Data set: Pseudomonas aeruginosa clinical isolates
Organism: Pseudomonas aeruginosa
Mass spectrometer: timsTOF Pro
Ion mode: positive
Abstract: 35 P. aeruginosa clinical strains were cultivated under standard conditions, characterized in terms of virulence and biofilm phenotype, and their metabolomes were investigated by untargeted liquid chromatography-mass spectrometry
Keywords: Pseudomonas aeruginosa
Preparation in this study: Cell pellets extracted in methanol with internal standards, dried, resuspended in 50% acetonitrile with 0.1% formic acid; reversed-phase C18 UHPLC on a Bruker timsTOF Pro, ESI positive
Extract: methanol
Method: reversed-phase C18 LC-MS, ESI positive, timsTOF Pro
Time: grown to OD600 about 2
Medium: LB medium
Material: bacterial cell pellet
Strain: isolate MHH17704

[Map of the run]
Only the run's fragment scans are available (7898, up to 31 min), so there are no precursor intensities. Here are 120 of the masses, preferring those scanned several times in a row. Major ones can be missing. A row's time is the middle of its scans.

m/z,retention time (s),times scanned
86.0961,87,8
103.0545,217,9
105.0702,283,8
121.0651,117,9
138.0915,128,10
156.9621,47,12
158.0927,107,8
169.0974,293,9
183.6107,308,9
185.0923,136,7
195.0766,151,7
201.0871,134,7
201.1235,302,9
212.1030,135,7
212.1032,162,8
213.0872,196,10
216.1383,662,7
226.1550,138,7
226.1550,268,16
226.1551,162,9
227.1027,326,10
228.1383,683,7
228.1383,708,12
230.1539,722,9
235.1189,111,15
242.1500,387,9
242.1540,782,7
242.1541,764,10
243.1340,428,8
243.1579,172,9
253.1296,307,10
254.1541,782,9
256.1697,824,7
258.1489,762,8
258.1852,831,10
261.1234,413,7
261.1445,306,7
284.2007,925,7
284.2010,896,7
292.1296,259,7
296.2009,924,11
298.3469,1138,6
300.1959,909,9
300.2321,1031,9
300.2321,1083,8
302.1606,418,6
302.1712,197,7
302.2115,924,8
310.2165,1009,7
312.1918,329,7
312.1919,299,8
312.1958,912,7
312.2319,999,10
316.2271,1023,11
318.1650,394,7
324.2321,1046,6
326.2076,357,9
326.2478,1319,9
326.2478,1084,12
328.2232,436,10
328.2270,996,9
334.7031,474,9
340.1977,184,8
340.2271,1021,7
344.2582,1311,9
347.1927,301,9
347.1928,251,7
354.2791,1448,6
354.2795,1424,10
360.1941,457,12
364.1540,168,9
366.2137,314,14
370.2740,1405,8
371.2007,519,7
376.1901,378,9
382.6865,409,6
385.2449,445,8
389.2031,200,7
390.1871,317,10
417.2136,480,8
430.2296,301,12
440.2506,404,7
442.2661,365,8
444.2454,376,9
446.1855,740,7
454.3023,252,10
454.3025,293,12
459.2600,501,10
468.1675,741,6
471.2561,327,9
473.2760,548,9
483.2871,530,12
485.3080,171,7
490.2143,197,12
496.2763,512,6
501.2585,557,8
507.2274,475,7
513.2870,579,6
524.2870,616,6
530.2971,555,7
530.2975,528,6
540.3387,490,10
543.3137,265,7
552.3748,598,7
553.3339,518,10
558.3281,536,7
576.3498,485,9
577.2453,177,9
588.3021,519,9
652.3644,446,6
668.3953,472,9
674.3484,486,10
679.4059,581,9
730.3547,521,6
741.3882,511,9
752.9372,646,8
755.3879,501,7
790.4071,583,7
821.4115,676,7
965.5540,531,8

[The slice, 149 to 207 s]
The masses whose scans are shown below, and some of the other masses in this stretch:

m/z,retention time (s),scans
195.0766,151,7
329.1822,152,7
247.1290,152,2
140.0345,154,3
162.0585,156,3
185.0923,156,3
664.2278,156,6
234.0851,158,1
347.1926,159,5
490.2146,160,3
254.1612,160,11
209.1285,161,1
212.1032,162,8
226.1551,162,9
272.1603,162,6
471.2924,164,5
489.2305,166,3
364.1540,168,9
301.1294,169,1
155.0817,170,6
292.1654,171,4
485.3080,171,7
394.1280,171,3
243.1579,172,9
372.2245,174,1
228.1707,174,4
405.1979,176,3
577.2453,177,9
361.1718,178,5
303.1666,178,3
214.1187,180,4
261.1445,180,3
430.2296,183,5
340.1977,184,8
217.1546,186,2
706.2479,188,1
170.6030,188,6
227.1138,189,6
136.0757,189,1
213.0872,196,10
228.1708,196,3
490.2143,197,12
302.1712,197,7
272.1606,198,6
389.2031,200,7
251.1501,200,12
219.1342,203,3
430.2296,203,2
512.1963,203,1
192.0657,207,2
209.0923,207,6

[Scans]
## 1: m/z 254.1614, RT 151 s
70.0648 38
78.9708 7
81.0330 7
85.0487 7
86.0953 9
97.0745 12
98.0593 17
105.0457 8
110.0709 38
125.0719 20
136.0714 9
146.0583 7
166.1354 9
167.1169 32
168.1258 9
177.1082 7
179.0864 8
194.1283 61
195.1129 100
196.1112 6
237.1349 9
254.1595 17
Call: Likely formula C11H19N5O2 ([M+H]+, ion C11H20N5O2+). Likely class: Carboxylic acids and derivatives.
Candidates for C11H19N5O2 [M+H]+, with the chance of each:
- Verpacamide A, NC(N)=NCCCC1NC(=O)C2CCCN2C1=O, p=0.62
- none of these, p=0.38
Annotated peaks:
- m/z 70.0648 C4H8N+
- m/z 81.0330 C5H5O+
- m/z 105.0457 C6H5N2+
- m/z 110.0709 C5H8N3+
- m/z 125.0719 C6H9N2O+
- m/z 167.1169 C7H13N5+•
- m/z 194.1283 C10H16N3O+
- m/z 195.1129 C10H15N2O2+
- m/z 237.1349 C11H17N4O2+
- m/z 254.1595 precursor

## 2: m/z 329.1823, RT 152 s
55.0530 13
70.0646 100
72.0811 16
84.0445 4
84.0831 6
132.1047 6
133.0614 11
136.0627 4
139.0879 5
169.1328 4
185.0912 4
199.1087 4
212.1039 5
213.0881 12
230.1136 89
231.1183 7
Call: Likely formula C14H24N4O5 ([M+H]+, ion C14H25N4O5+).
Candidates for C14H24N4O5 [M+H]+, with the chance of each:
- Val-Pro-Asn, CC(C)C(N)C(=O)N1CCCC1C(=O)NC(CC(N)=O)C(=O)O, p=0.59
- none of these, p=0.41
Annotated peaks:
- m/z 70.0646 C4H8N+
- m/z 72.0811 C4H10N+
- m/z 84.0445 C4H6NO+
- m/z 133.0614 C4H9N2O3+
- m/z 169.1328 C9H17N2O+
- m/z 199.1087 C9H15N2O3+
- m/z 212.1039 C9H14N3O3+
- m/z 213.0881 C9H13N2O4+
- m/z 230.1136 C9H16N3O4+

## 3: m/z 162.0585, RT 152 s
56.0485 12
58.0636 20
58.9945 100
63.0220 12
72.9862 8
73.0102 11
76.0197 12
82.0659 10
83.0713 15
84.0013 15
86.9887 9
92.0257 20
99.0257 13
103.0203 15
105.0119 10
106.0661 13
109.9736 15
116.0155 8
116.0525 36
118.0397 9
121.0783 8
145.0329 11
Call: Likely formula C6H11NO2S ([M+H]+, ion C6H12NO2S+). Likely class: Carboxylic acids and derivatives.
Candidates for C6H11NO2S [M+H]+, with the chance of each:
- 2-(prop-1-en-2-ylamino)-3-sulfanylpropanoic acid, C=C(C)NC(CS)C(=O)O, p=0.35
- CC1(C)NC(C(=O)O)CS1, p=0.20
- 5,5-Dimethyl-1,3-thiazolane-4-carboxylic acid, CC1(C)SCNC1C(=O)O, p=0.06
- none of these, p=0.39
Annotated peaks:
- m/z 58.9945 C2H3S+
- m/z 73.0102 C3H5S+
- m/z 82.0659 C5H8N+
- m/z 99.0257 C5H7S+
- m/z 116.0525 C5H10NS+
- m/z 145.0329 C6H9O2S+

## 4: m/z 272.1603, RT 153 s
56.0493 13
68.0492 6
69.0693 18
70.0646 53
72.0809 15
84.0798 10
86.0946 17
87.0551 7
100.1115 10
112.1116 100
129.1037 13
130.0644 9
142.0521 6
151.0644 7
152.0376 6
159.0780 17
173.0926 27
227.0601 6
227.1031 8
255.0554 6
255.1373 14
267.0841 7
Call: Ion formula C12H22N3O4+; adduct and structure open. Likely class: Carboxylic acids and derivatives.
Candidates for C12H21N3O4 [M+H]+, with the chance of each:
- Val-Pro-Gly, CC(C)C(N)C(=O)N1CCCC1C(=O)NCC(=O)O, p=0.18
- CCC1(C(=O)NC(CC(N)=O)C(=O)O)CCCNC1, p=0.03
- none of these, p=0.79
Annotated peaks:
- m/z 56.0493 C3H6N+
- m/z 68.0492 C4H6N+
- m/z 69.0693 C5H9+
- m/z 70.0646 C4H8N+
- m/z 72.0809 C4H10N+
- m/z 87.0551 C3H7N2O+
- m/z 100.1115 C6H14N+
- m/z 112.1116 C7H14N+
- m/z 130.0644 C9H8N+
- m/z 173.0926 C7H13N2O3+
- m/z 227.1031 C10H15N2O4+

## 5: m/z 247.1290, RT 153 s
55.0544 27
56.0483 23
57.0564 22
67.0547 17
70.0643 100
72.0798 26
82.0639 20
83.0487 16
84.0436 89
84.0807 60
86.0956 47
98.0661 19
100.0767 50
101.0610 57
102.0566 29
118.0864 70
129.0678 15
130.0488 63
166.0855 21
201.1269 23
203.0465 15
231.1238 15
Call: Likely formula C10H18N2O5 ([M+H]+, ion C10H19N2O5+).

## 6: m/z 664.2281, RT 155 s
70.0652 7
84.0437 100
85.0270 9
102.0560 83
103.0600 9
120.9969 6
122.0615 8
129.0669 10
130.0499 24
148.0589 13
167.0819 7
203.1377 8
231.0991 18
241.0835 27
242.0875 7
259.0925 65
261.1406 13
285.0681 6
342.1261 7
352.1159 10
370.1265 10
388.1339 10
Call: Likely formula C25H37N5O16 ([M+H]+, ion C25H38N5O16+).
Candidates for C25H37N5O16 [M+H]+, with the chance of each:
- NC(CCC(=O)O)C(=O)NC(CCC(=O)O)C(=O)NC(CCC(=O)O)C(=O)NC(CCC(=O)O)C(=O)NC(CCC(=O)O)C(=O)O (in silico), p=0.12
- none of these, p=0.88
Annotated peaks:
- m/z 70.0652 C4H8N+
- m/z 84.0437 C4H6NO+
- m/z 102.0560 C4H8NO2+
- m/z 129.0669 C5H9N2O2+
- m/z 130.0499 C5H8NO3+
- m/z 167.0819 C8H11N2O2+
- m/z 259.0925 C10H15N2O6+
- m/z 285.0681 C6H13N4O9+
- m/z 342.1261 C9H20N5O9+
- m/z 370.1265 C17H22O9+•

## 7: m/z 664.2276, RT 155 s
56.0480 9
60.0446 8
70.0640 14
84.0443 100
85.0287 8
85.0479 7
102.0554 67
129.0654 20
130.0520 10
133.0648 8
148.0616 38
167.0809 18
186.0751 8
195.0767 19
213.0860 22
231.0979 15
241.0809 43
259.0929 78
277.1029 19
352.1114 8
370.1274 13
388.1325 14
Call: Likely formula C25H37N5O16 ([M+H]+, ion C25H38N5O16+).
Candidates for C25H37N5O16 [M+H]+, with the chance of each:
- NC(CCC(=O)O)C(=O)NC(CCC(=O)O)C(=O)NC(CCC(=O)O)C(=O)NC(CCC(=O)O)C(=O)NC(CCC(=O)O)C(=O)O (in silico), p=0.12
- none of these, p=0.88
Annotated peaks:
- m/z 60.0446 C2H6NO+
- m/z 84.0443 C4H6NO+
- m/z 85.0287 C4H5O2+
- m/z 102.0554 C4H8NO2+
- m/z 129.0654 C5H9N2O2+
- m/z 130.0520 C8H6N2+•
- m/z 133.0648 C9H9O+
- m/z 167.0809 C8H11N2O2+
- m/z 195.0767 C9H11N2O3+
- m/z 213.0860 C7H11N5O3+•
- m/z 231.0979 C9H15N2O5+
- m/z 241.0809 C8H11N5O4+•
- m/z 259.0929 C10H15N2O6+
- m/z 277.1029 C10H17N2O7+
- m/z 352.1114 C10H18N5O9+
- m/z 370.1274 C17H22O9+•
- m/z 388.1325 C10H22N5O11+

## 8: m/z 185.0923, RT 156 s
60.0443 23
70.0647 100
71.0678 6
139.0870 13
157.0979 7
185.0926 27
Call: Ion formula C8H13N2O3+; adduct and structure open. Likely class: Carboxylic acids and derivatives.
Candidates for C8H12N2O3 [M+H]+, with the chance of each:
- O=C1NC(CO)C(=O)N2CCCC12, p=0.47
- none of these, p=0.53
Annotated peaks:
- m/z 60.0443 C2H6NO+
- m/z 70.0647 C4H8N+
- m/z 139.0870 C7H11N2O+
- m/z 157.0979 C7H13N2O2+
- m/z 185.0926 precursor

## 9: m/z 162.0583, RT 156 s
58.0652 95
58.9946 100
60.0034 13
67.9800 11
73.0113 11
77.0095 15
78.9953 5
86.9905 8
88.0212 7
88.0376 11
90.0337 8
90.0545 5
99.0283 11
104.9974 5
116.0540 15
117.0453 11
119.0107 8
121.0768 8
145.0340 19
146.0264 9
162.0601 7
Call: Likely formula C6H11NO2S ([M+H]+, ion C6H12NO2S+). Likely class: Carboxylic acids and derivatives.
Candidates for C6H11NO2S [M+H]+, with the chance of each:
- CC1(C)NC(C(=O)O)CS1, p=0.29
- 2-ethyl-1,3-thiazolidine-4-carboxylic acid, CCC1NC(C(=O)O)CS1, p=0.24
- 6-methylthiomorpholine-3-carboxylic acid, CC1CNC(C(=O)O)CS1, p=0.04
- none of these, p=0.43
Annotated peaks:
- m/z 58.0652 C3H8N+
- m/z 58.9946 C2H3S+
- m/z 73.0113 C3H5S+
- m/z 86.9905 C3H3OS+
- m/z 88.0212 C3H6NS+
- m/z 90.0337 C6H4N+
- m/z 90.0545 C3H8NO2+
- m/z 146.0264 C5H8NO2S+
- m/z 162.0601 precursor

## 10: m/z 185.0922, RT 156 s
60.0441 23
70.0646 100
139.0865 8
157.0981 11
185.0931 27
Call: Ion formula C8H13N2O3+; adduct and structure open. Likely class: Carboxylic acids and derivatives.
Candidates for C8H12N2O3 [M+H]+, with the chance of each:
- O=C1NC(CO)C(=O)N2CCCC12, p=0.47
- none of these, p=0.53
Annotated peaks:
- m/z 60.0441 C2H6NO+
- m/z 70.0646 C4H8N+
- m/z 139.0865 C7H11N2O+
- m/z 157.0981 C7H13N2O2+
- m/z 185.0931 precursor

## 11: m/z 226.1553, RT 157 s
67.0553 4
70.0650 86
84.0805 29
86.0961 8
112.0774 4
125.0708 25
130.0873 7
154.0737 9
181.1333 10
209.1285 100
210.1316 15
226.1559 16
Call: Likely formula C11H19N3O2 ([M+H]+, ion C11H20N3O2+). Likely class: Carboxylic acids and derivatives.
Annotated peaks:
- m/z 67.0553 C5H7+
- m/z 70.0650 C4H8N+
- m/z 84.0805 C5H10N+
- m/z 86.0961 C5H12N+
- m/z 125.0708 C6H9N2O+
- m/z 130.0873 C6H12NO2+
- m/z 181.1333 C10H17N2O+
- m/z 209.1285 C11H17N2O2+
- m/z 226.1559 precursor

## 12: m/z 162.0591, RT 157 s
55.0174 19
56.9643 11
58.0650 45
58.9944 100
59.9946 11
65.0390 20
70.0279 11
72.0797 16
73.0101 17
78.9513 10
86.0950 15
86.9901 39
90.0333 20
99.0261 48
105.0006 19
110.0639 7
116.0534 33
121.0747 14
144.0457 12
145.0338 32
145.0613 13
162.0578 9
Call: Likely formula C6H11NO2S ([M+H]+, ion C6H12NO2S+). Likely class: Carboxylic acids and derivatives. This scan alone may not settle the call.
Candidates for C6H11NO2S [M+H]+, with the chance of each:
- CC1(C)NC(C(=O)O)CS1, p=0.26
- 2-ethyl-1,3-thiazolidine-4-carboxylic acid, CCC1NC(C(=O)O)CS1, p=0.22
- 6-methylthiomorpholine-3-carboxylic acid, CC1CNC(C(=O)O)CS1, p=0.03
- none of these, p=0.49
Annotated peaks:
- m/z 55.0174 C3H3O+
- m/z 58.0650 C3H8N+
- m/z 58.9944 C2H3S+
- m/z 65.0390 C5H5+
- m/z 70.0279 C3H4NO+
- m/z 73.0101 C3H5S+
- m/z 86.9901 C3H3OS+
- m/z 90.0333 C6H4N+
- m/z 99.0261 C5H7S+
- m/z 105.0006 C3H5O2S+
- m/z 116.0534 C5H10NS+
- m/z 162.0578 precursor

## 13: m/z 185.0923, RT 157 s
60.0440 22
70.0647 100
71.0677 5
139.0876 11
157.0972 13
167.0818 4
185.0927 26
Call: Ion formula C8H13N2O3+; adduct and structure open. Likely class: Carboxylic acids and derivatives.
Candidates for C8H12N2O3 [M+H]+, with the chance of each:
- O=C1NC(CO)C(=O)N2CCCC12, p=0.47
- none of these, p=0.53
Annotated peaks:
- m/z 60.0440 C2H6NO+
- m/z 70.0647 C4H8N+
- m/z 139.0876 C7H11N2O+
- m/z 157.0972 C7H13N2O2+
- m/z 167.0818 C8H11N2O2+
- m/z 185.0927 precursor

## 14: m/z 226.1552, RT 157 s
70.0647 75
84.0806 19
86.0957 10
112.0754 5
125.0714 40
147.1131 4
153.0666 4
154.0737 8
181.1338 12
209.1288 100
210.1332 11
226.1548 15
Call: Likely formula C11H19N3O2 ([M+H]+, ion C11H20N3O2+). Likely class: Carboxylic acids and derivatives.
Annotated peaks:
- m/z 70.0647 C4H8N+
- m/z 84.0806 C5H10N+
- m/z 86.0957 C5H12N+
- m/z 112.0754 C6H10NO+
- m/z 125.0714 C6H9N2O+
- m/z 147.1131 C6H15N2O2+
- m/z 153.0666 C7H9N2O2+
- m/z 181.1338 C10H17N2O+
- m/z 209.1288 C11H17N2O2+
- m/z 226.1548 precursor

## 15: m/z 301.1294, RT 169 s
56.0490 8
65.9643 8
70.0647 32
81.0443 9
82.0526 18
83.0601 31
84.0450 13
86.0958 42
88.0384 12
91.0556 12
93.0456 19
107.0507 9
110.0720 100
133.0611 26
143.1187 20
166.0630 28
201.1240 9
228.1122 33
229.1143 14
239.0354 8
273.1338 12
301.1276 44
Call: Best ion formula, uncertain: C15H17N4O3+.
Annotated peaks:
- m/z 56.0490 C3H6N+
- m/z 70.0647 C4H8N+
- m/z 81.0443 C4H5N2+
- m/z 83.0601 C4H7N2+
- m/z 84.0450 C4H6NO+
- m/z 86.0958 C5H12N+
- m/z 93.0456 C5H5N2+
- m/z 110.0720 C5H8N3+
- m/z 133.0611 C4H9N2O3+
- m/z 166.0630 C9H10O3+•
- m/z 301.1276 precursor

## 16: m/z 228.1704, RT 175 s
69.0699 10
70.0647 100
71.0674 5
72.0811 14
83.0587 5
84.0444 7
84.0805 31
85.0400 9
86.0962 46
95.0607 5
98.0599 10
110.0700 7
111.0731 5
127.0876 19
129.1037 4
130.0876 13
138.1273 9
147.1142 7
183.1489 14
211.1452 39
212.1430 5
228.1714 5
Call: Likely formula C11H21N3O2 ([M+H]+, ion C11H22N3O2+).
Candidates for C11H21N3O2 [M+H]+, with the chance of each:
- CC(C)CC1NC(=O)C(CCCN)NC1=O (in silico), p=0.10
- 3-(4-aminobutyl)-6-propan-2-ylpiperazine-2,5-dione, CC(C)C1NC(=O)C(CCCCN)NC1=O (in silico), p=0.04
- none of these, p=0.86
Annotated peaks:
- m/z 69.0699 C5H9+
- m/z 70.0647 C4H8N+
- m/z 72.0811 C4H10N+
- m/z 84.0444 C4H6NO+
- m/z 84.0805 C5H10N+
- m/z 85.0400 C3H5N2O+
- m/z 86.0962 C5H12N+
- m/z 95.0607 C5H7N2+
- m/z 98.0599 C5H8NO+
- m/z 127.0876 C6H11N2O+
- m/z 138.1273 C9H16N+
- m/z 183.1489 C10H19N2O+
- m/z 211.1452 C11H19N2O2+
- m/z 228.1714 precursor

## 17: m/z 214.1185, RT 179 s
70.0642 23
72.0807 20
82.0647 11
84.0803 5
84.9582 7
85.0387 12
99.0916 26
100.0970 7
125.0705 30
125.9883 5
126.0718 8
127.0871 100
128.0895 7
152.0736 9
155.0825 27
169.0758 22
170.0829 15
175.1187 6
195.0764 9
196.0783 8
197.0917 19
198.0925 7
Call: Likely formula C9H15N3O3 ([M+H]+, ion C9H16N3O3+). This scan alone may not settle the call.
Candidates for C9H15N3O3 [M+H]+, with the chance of each:
- 2-[(2S,5S)-3,6-dioxo-5-propan-2-ylpiperazin-2-yl]acetamide, CC(C)C1NC(=O)C(CC(N)=O)NC1=O (in silico), p=0.17
- none of these, p=0.83
Annotated peaks:
- m/z 70.0642 C4H8N+
- m/z 72.0807 C4H10N+
- m/z 82.0647 C5H8N+
- m/z 84.0803 C5H10N+
- m/z 99.0916 C5H11N2+
- m/z 125.0705 C6H9N2O+
- m/z 127.0871 C6H11N2O+
- m/z 155.0825 C7H11N2O2+
- m/z 197.0917 C9H13N2O3+

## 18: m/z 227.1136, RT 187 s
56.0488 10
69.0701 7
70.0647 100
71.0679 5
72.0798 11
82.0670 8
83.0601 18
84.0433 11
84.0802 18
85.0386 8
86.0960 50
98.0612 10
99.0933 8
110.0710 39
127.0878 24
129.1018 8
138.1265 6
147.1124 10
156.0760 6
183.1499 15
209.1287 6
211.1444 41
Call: Likely formula C9H14N4O3 ([M+H]+, ion C9H15N4O3+).
Annotated peaks:
- m/z 56.0488 C3H6N+
- m/z 69.0701 C5H9+
- m/z 70.0647 C4H8N+
- m/z 83.0601 C4H7N2+
- m/z 84.0802 C5H10N+
- m/z 86.0960 C5H12N+
- m/z 110.0710 C5H8N3+
- m/z 129.1018 C6H13N2O+

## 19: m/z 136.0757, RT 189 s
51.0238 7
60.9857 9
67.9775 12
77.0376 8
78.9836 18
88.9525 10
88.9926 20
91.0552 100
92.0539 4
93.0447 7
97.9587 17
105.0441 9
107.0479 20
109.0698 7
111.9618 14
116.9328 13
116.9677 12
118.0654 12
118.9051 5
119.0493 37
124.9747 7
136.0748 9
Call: Ion formula C8H10NO+; adduct and structure open. Possibly formed in the source.
Annotated peaks:
- m/z 51.0238 C4H3+
- m/z 91.0552 C7H7+
- m/z 118.0654 C8H8N+
- m/z 119.0493 C8H7O+
- m/z 136.0748 precursor

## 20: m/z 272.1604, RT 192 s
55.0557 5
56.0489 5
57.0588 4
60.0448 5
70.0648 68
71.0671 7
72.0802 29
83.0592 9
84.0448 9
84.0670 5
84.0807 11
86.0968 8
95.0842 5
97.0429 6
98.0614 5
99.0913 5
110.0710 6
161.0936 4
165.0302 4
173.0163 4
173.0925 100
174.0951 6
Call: Likely formula C12H21N3O4 ([M+H]+, ion C12H22N3O4+). Likely class: Carboxylic acids and derivatives.
Candidates for C12H21N3O4 [M+H]+, with the chance of each:
- Val-Pro-Gly, CC(C)C(N)C(=O)N1CCCC1C(=O)NCC(=O)O, p=0.46
- none of these, p=0.54
Annotated peaks:
- m/z 56.0489 C3H6N+
- m/z 60.0448 C2H6NO+
- m/z 70.0648 C4H8N+
- m/z 72.0802 C4H10N+
- m/z 84.0448 C4H6NO+
- m/z 84.0807 C5H10N+
- m/z 86.0968 C5H12N+
- m/z 99.0913 C5H11N2+
- m/z 110.0710 C5H8N3+
- m/z 173.0925 C7H13N2O3+

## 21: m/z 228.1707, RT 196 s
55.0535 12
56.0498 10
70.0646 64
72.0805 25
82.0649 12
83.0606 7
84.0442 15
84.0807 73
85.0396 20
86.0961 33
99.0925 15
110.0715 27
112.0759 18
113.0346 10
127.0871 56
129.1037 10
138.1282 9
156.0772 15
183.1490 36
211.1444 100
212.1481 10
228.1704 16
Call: Likely formula C11H21N3O2 ([M+H]+, ion C11H22N3O2+).
Candidates for C11H21N3O2 [M+H]+, with the chance of each:
- CC(C)CC1NC(=O)C(CCCN)NC1=O (in silico), p=0.10
- 3-(4-aminobutyl)-6-propan-2-ylpiperazine-2,5-dione, CC(C)C1NC(=O)C(CCCCN)NC1=O (in silico), p=0.04
- none of these, p=0.86
Annotated peaks:
- m/z 55.0535 C4H7+
- m/z 56.0498 C3H6N+
- m/z 70.0646 C4H8N+
- m/z 72.0805 C4H10N+
- m/z 82.0649 C5H8N+
- m/z 83.0606 C4H7N2+
- m/z 84.0442 C4H6NO+
- m/z 84.0807 C5H10N+
- m/z 85.0396 C3H5N2O+
- m/z 86.0961 C5H12N+
- m/z 99.0925 C5H11N2+
- m/z 110.0715 C5H8N3+
- m/z 112.0759 C6H10NO+
- m/z 113.0346 C4H5N2O2+
- m/z 127.0871 C6H11N2O+
- m/z 138.1282 C9H16N+
- m/z 156.0772 C6H10N3O2+
- m/z 183.1490 C10H19N2O+
- m/z 211.1444 C11H19N2O2+
- m/z 228.1704 precursor

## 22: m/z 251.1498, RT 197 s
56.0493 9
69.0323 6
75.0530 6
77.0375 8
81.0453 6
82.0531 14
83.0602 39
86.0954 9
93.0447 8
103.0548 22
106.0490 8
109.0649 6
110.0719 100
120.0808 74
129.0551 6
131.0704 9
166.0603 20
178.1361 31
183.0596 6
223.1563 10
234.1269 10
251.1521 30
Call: Ion formula C12H19N4O2+; adduct and structure open. Likely class: Carboxylic acids and derivatives.
Annotated peaks:
- m/z 56.0493 C3H6N+
- m/z 81.0453 C4H5N2+
- m/z 83.0602 C4H7N2+
- m/z 93.0447 C5H5N2+
- m/z 103.0548 C8H7+
- m/z 109.0649 C7H9O+
- m/z 110.0719 C5H8N3+
- m/z 120.0808 C8H10N+
- m/z 223.1563 C11H19N4O+
- m/z 251.1521 precursor

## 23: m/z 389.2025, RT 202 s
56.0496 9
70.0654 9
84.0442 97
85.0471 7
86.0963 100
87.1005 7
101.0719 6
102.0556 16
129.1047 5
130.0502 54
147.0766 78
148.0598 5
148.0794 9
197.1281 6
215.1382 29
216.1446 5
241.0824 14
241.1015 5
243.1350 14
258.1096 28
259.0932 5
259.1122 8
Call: Likely formula C16H28N4O7 ([M+H]+, ion C16H29N4O7+).
Candidates for C16H28N4O7 [M+H]+, with the chance of each:
- Leu-Glu-Gln, CC(C)CC(N)C(=O)NC(CCC(=O)O)C(=O)NC(CCC(N)=O)C(=O)O, p=0.09
- Ile-Glu-Gln, CCC(C)C(N)C(=O)NC(CCC(=O)O)C(=O)NC(CCC(N)=O)C(=O)O, p=0.06
- none of these, p=0.85
Annotated peaks:
- m/z 56.0496 C3H6N+
- m/z 70.0654 C4H8N+
- m/z 84.0442 C4H6NO+
- m/z 86.0963 C5H12N+
- m/z 101.0719 C4H9N2O+
- m/z 102.0556 C4H8NO2+
- m/z 130.0502 C5H8NO3+
- m/z 147.0766 C5H11N2O3+
- m/z 148.0598 C5H10NO4+
- m/z 197.1281 C10H17N2O2+
- m/z 241.0824 C10H13N2O5+
- m/z 243.1350 C11H19N2O4+
- m/z 258.1096 C10H16N3O5+
- m/z 259.0932 C10H15N2O6+

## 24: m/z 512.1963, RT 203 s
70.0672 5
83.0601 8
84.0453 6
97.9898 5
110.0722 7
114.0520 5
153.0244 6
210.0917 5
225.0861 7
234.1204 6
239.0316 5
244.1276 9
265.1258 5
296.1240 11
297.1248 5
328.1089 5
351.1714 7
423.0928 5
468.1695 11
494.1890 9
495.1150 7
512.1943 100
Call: Likely formula C19H31N5O10 ([M+Na]+, ion C19H31N5NaO10+). Likely class: Polypeptides. Another ion of the same compound would help confirm this.
Annotated peaks:
- m/z 83.0601 C4H7N2+
- m/z 84.0453 C4H6NO+
- m/z 110.0722 C5H8N3+
- m/z 114.0520 C3H9NNaO2+
- m/z 210.0917 C14H12NO+
- m/z 225.0861 C8H11N5O3+•
- m/z 234.1204 C7H16N5O4+
- m/z 244.1276 C8H19N3NaO4+
- m/z 296.1240 C13H18N3O5+
- m/z 328.1089 C6H19N5NaO9+
- m/z 468.1695 C17H27N5NaO9+
- m/z 512.1943 precursor

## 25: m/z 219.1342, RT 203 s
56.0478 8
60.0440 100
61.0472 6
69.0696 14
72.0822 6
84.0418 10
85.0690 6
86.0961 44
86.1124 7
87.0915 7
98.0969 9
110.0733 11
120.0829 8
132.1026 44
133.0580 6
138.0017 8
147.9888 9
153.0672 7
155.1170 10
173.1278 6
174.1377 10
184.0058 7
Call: Likely formula C9H18N2O4 ([M+H]+, ion C9H19N2O4+). Likely class: Carboxylic acids and derivatives.
Candidates for C9H18N2O4 [M+H]+, with the chance of each:
- Serylleucine, CC(C)CC(NC(=O)C(N)CO)C(=O)O, p=0.43
- Ser-Ile, CCC(C)C(NC(=O)C(N)CO)C(=O)O, p=0.05
- none of these, p=0.52
Annotated peaks:
- m/z 60.0440 C2H6NO+
- m/z 69.0696 C5H9+
- m/z 86.0961 C5H12N+
- m/z 87.0915 C4H11N2+
- m/z 98.0969 C6H12N+
- m/z 132.1026 C6H14NO2+
- m/z 173.1278 C8H17N2O2+

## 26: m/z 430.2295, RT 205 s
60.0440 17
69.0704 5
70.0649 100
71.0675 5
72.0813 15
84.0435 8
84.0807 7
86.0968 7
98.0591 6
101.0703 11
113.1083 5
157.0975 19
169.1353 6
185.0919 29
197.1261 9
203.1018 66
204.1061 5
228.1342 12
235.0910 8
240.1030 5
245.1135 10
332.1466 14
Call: Likely formula C18H31N5O7 ([M+H]+, ion C18H32N5O7+).
Annotated peaks:
- m/z 60.0440 C2H6NO+
- m/z 69.0704 C5H9+
- m/z 70.0649 C4H8N+
- m/z 72.0813 C4H10N+
- m/z 84.0807 C5H10N+
- m/z 86.0968 C5H12N+
- m/z 101.0703 C4H9N2O+
- m/z 113.1083 C6H13N2+
- m/z 157.0975 C7H13N2O2+
- m/z 185.0919 C8H13N2O3+
- m/z 228.1342 C10H18N3O3+
- m/z 240.1030 C15H14NO2+
- m/z 245.1135 C10H17N2O5+
- m/z 332.1466 C13H22N3O7+

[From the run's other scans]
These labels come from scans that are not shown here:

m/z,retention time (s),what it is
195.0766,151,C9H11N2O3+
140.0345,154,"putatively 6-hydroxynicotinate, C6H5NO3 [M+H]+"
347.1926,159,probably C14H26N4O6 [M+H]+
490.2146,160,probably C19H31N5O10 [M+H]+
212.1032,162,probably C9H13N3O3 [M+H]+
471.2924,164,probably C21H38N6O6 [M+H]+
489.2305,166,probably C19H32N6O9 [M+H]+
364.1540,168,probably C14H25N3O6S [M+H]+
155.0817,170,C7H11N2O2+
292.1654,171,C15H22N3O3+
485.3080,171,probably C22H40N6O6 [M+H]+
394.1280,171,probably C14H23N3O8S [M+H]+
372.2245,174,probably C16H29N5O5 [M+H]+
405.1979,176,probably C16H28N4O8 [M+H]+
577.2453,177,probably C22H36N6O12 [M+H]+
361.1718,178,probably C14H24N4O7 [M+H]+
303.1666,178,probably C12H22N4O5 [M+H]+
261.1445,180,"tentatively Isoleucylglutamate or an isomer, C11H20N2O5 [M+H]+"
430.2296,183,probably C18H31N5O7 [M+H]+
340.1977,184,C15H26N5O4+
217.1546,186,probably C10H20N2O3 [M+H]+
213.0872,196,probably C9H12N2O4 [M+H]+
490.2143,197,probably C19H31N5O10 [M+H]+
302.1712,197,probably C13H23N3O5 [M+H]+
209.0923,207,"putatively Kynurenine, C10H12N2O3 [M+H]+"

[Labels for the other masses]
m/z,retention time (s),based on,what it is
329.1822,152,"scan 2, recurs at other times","probably C14H24N4O5 [M+H]+ (perhaps background, or a peak's tail)"
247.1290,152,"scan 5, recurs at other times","probably C10H18N2O5 [M+H]+ (perhaps background, or a peak's tail)"
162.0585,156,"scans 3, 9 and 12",probably C6H11NO2S [M+H]+
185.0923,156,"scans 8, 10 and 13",C8H13N2O3+
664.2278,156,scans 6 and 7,probably C25H37N5O16 [M+H]+
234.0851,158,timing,probably [M+Na]+ of the molecule that gives 212.1032 (C9H13N3O3)
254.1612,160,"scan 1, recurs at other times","probably C11H19N5O2 [M+H]+ (perhaps background, or a peak's tail)"
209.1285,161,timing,probably [M+H-NH3]+ of the molecule that gives 226.1551 (C11H19N3O2)
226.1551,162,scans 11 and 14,probably C11H19N3O2 [M+H]+
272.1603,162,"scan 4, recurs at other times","C12H22N3O4+ (perhaps background, or a peak's tail)"
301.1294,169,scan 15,tentatively C15H17N4O3+
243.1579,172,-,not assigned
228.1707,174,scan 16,probably C11H21N3O2 [M+H]+
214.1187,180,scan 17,probably C9H15N3O3 [M+H]+
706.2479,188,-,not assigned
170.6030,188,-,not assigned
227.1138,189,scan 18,probably C9H14N4O3 [M+H]+
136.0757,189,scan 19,C8H10NO+
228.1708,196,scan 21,probably C11H21N3O2 [M+H]+
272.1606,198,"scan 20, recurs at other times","probably C12H21N3O4 [M+H]+ (perhaps background, or a peak's tail)"
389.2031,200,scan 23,probably C16H28N4O7 [M+H]+
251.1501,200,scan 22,C12H19N4O2+
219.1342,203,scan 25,probably C9H18N2O4 [M+H]+
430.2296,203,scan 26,probably C18H31N5O7 [M+H]+
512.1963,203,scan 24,probably C19H31N5O10 [M+Na]+
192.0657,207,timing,probably [M+H-NH3]+ of the molecule that gives 209.0923 (putatively Kynurenine)

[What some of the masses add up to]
- At 162 s, 2 masses probably come from one molecule, C9H13N3O3: 212.1032 [M+H]+ and 234.0851 [M+Na]+.
- At 162 s, 2 masses probably come from one molecule, C11H19N3O2: 226.1551 [M+H]+ and 209.1285 [M+H-NH3]+.
- At 207 s, 2 masses probably come from one molecule, putatively Kynurenine (C10H12N2O3): 209.0923 [M+H]+ and 192.0657 [M+H-NH3]+.